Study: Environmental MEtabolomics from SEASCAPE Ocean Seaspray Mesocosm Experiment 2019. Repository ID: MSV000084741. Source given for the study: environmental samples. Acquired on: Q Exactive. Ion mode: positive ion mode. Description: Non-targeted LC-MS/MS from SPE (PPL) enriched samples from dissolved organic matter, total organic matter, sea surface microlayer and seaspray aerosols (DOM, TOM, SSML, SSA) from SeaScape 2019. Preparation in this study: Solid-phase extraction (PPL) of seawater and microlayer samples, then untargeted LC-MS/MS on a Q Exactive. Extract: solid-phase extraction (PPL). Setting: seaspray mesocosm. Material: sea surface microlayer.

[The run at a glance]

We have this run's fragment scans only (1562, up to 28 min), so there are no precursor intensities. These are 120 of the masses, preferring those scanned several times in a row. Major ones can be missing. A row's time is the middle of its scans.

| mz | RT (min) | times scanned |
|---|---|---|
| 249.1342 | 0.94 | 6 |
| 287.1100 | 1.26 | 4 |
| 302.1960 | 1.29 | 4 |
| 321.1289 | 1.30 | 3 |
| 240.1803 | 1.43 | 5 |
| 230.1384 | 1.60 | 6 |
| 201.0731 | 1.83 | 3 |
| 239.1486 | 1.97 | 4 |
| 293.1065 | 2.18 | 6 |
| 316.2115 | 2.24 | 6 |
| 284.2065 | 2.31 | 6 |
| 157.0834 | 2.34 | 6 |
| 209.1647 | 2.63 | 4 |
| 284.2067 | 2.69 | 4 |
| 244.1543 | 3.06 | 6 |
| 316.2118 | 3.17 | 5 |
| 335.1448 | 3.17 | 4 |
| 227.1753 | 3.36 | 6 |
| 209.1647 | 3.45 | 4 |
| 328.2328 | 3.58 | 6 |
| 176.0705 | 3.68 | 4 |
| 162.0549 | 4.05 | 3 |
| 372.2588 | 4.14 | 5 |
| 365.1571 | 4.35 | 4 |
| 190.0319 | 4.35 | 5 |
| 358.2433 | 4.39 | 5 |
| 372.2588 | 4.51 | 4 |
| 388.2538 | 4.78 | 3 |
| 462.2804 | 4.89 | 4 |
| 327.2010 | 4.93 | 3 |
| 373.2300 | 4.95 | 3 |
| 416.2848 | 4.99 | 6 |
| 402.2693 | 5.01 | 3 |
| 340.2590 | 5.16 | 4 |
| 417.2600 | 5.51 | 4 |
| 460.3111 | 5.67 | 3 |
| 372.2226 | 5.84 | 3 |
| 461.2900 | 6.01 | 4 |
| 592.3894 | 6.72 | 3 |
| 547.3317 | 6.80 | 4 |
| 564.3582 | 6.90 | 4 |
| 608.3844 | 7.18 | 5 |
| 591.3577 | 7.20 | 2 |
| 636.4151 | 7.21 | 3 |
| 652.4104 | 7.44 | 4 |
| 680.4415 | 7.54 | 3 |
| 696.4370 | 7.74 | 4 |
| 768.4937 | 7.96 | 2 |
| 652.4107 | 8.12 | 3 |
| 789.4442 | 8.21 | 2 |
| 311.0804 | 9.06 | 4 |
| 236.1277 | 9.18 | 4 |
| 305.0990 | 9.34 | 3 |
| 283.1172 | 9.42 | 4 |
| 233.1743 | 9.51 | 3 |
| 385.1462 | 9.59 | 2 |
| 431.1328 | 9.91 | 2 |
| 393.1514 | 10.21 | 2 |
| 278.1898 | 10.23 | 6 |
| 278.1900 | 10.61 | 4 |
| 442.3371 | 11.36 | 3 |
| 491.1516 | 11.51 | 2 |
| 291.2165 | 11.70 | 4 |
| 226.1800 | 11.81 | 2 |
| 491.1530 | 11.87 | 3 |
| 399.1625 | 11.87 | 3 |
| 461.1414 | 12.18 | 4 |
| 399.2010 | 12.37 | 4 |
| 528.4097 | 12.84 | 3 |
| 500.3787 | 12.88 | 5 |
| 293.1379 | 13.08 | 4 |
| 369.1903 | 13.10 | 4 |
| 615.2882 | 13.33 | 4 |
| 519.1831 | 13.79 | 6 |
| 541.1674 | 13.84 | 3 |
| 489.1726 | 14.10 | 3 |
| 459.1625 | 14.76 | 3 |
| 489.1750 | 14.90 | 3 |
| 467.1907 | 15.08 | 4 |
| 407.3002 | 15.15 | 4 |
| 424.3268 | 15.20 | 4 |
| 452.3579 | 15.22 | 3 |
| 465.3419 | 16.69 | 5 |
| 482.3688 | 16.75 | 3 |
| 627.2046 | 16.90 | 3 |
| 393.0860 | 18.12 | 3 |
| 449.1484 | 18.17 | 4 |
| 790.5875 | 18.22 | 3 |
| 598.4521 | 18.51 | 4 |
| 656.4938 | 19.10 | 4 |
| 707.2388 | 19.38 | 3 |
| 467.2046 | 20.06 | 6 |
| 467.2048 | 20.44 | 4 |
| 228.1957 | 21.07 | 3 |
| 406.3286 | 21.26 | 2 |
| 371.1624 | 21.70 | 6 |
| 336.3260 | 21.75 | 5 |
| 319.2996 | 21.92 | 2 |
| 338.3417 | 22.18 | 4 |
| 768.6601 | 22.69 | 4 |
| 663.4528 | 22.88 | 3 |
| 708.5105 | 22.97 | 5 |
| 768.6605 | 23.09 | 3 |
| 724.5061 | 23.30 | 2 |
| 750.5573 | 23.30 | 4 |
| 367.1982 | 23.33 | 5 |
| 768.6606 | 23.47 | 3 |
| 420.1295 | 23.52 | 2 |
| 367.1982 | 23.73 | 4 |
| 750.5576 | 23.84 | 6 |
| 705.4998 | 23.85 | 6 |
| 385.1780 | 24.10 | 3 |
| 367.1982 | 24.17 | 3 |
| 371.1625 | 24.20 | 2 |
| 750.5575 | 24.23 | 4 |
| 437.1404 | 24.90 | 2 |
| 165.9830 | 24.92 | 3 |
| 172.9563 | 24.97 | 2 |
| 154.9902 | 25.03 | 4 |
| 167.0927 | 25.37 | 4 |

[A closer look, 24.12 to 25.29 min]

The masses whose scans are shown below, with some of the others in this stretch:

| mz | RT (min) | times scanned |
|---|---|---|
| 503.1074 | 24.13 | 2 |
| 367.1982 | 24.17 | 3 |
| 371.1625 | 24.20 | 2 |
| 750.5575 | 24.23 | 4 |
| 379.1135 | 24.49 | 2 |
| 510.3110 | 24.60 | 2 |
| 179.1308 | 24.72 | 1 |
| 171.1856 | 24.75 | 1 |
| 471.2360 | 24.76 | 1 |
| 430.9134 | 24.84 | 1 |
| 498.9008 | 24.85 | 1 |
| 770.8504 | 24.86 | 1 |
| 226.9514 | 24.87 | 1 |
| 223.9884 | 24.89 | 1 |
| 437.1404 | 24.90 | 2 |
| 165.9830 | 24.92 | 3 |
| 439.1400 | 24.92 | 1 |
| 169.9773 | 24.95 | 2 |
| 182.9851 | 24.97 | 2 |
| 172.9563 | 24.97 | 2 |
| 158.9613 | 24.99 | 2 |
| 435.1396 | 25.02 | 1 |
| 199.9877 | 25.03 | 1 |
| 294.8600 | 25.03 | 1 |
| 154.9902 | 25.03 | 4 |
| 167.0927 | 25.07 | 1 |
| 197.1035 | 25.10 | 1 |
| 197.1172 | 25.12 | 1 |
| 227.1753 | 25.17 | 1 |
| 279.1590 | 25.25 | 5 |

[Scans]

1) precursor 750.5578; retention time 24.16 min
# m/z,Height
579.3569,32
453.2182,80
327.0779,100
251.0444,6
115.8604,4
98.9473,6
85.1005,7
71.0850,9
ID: Small ions: 85.1005 C6H13+, 71.0850 C5H11+.

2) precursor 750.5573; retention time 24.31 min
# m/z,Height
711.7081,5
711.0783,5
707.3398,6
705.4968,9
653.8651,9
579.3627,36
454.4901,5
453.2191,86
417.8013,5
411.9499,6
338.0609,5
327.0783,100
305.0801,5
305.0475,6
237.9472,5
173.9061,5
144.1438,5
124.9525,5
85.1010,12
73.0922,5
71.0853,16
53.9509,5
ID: Small ions: 85.1010 C6H13+, 71.0853 C5H11+.

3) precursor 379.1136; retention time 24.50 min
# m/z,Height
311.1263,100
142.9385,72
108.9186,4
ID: Best ion formula, uncertain: C15H29ClNaO3S2+. Another ion of the same compound would help confirm this.
Assigned peaks: 142.9385 = C2H4ClOS2+ | 311.1263 = C14H28ClOS2+ (CHNaO2 lost)

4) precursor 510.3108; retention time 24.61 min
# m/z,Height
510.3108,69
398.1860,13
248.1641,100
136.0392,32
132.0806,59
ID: Likely Cyasorb, CCCCCCCCOc1ccc(-c2nc(-c3ccc(C)cc3C)nc(-c3ccc(C)cc3C)n2)c(O)c1 (C33H39N3O2, [M+H]+). Class: Phenol ethers.
Assigned peaks: 132.0806 = C9H10N+ | 136.0392 = C7H6NO2+ | 248.1641 = C15H22NO2+ | 398.1860 = C25H24N3O2+ | 510.3108 = precursor
Chance of each structure for C33H39N3O2 [M+H]+: 0.82 Cyasorb, CCCCCCCCOc1ccc(-c2nc(-c3ccc(C)cc3C)nc(-c3ccc(C)cc3C)n2)c(O)c1 | 0.03 CCCCC(CC)COc1ccc(-c2nc(-c3ccc(C)cc3C)nc(-c3ccc(C)cc3C)n2)c(O)c1 | 0.15 none of these

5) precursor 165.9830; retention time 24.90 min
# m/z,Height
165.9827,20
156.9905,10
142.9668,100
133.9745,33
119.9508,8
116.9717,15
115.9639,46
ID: Likely inorganic or metal-containing ion.

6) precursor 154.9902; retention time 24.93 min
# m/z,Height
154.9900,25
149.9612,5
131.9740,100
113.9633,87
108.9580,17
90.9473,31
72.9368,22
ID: Likely inorganic or metal-containing ion.

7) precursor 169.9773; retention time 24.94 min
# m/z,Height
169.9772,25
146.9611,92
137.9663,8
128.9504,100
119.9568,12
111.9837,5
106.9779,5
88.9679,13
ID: Likely inorganic or metal-containing ion.

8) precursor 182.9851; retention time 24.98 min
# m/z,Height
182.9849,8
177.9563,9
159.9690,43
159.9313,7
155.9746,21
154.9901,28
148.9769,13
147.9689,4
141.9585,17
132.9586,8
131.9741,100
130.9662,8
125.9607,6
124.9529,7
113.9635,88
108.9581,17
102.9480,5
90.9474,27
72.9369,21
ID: Likely inorganic or metal-containing ion.

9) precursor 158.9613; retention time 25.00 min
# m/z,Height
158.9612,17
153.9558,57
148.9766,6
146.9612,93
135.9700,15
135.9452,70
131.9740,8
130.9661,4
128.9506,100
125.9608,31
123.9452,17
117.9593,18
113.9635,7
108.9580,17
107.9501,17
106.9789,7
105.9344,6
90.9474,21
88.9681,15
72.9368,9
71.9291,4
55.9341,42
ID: Likely salt cluster ion.

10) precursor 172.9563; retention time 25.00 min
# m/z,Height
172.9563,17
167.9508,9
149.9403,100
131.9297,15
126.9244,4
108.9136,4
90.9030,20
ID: Likely inorganic or metal-containing ion.

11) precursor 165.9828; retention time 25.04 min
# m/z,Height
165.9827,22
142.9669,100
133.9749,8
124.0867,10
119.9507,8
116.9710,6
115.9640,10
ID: Likely inorganic or metal-containing ion.

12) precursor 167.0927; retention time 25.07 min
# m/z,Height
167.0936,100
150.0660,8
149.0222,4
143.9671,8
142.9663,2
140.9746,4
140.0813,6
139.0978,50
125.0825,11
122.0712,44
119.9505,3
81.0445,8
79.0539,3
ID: Ion C7H11N4O+, likely [M+H]+ of C7H10N4O; structure open. Class: Diazines.
Assigned peaks: 81.0445 = C4H5N2+ (C3H6N2O lost) | 122.0712 = C6H8N3+ (CH3NO lost) | 125.0825 = C5H9N4+ (C2H2O lost) | 139.0978 = C6H11N4+ (CO lost) | 140.0813 = C6H10N3O+ (HCN lost) | 150.0660 = C7H8N3O+ (NH3 lost) | 167.0936 = precursor
Chance of each structure for C7H10N4O [M+H]+: 0.36 4-amino-5-formamidomethyl-2-methylpyrimidine, Cc1ncc(CNC=O)c(N)n1 | 0.64 none of these

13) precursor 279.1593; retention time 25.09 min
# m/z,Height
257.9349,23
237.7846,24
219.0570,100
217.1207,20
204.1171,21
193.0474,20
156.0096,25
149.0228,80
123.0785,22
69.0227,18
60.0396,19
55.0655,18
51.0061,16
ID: Composition C16H23O4+; not identified further. This scan alone may not settle the call.

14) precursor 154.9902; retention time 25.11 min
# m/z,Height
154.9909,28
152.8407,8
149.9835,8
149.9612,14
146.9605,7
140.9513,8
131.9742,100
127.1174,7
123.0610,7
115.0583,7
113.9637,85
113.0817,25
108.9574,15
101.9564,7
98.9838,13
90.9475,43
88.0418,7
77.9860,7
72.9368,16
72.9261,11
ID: Likely inorganic or metal-containing ion.

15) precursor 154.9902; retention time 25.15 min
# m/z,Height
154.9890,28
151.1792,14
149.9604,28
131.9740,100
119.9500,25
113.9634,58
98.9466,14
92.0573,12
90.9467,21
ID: Likely inorganic or metal-containing ion.

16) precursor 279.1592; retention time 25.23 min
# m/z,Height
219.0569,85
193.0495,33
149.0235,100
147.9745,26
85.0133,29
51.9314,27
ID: Ion C16H23O4+, likely [M+H]+ of C16H22O4; structure open.

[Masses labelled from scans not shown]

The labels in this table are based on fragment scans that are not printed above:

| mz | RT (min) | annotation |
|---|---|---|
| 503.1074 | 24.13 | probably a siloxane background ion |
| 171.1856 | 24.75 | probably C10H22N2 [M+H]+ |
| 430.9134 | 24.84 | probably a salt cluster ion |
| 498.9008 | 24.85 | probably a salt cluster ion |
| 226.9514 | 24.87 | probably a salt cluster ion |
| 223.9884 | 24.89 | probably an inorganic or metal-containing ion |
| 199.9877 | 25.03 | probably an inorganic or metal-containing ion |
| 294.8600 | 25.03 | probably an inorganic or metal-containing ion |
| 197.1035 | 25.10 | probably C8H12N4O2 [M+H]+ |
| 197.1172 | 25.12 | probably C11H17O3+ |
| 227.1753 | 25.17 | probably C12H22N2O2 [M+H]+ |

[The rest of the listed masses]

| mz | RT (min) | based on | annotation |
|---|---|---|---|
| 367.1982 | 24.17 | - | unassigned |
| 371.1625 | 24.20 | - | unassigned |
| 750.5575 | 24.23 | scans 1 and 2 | unassigned |
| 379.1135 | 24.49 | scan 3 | tentatively C15H29ClNaO3S2+ |
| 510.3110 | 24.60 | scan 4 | likely Cyasorb, C33H39N3O2 [M+H]+, usually a lab contaminant |
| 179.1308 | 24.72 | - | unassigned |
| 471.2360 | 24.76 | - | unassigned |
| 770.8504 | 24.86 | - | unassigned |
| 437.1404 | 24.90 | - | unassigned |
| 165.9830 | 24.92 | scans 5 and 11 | probably an inorganic or metal-containing ion |
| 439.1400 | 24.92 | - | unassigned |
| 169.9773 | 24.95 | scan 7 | probably an inorganic or metal-containing ion |
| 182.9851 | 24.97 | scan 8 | probably an inorganic or metal-containing ion |
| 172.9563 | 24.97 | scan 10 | probably an inorganic or metal-containing ion |
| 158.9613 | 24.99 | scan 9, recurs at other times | probably a salt cluster ion (perhaps background, or a peak's tail) |
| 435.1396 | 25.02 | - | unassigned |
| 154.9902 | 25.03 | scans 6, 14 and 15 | probably an inorganic or metal-containing ion |
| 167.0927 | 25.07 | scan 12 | probably C7H10N4O [M+H]+ |
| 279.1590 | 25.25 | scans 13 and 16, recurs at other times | probably C16H22O4 [M+H]+ (perhaps background, or a peak's tail) |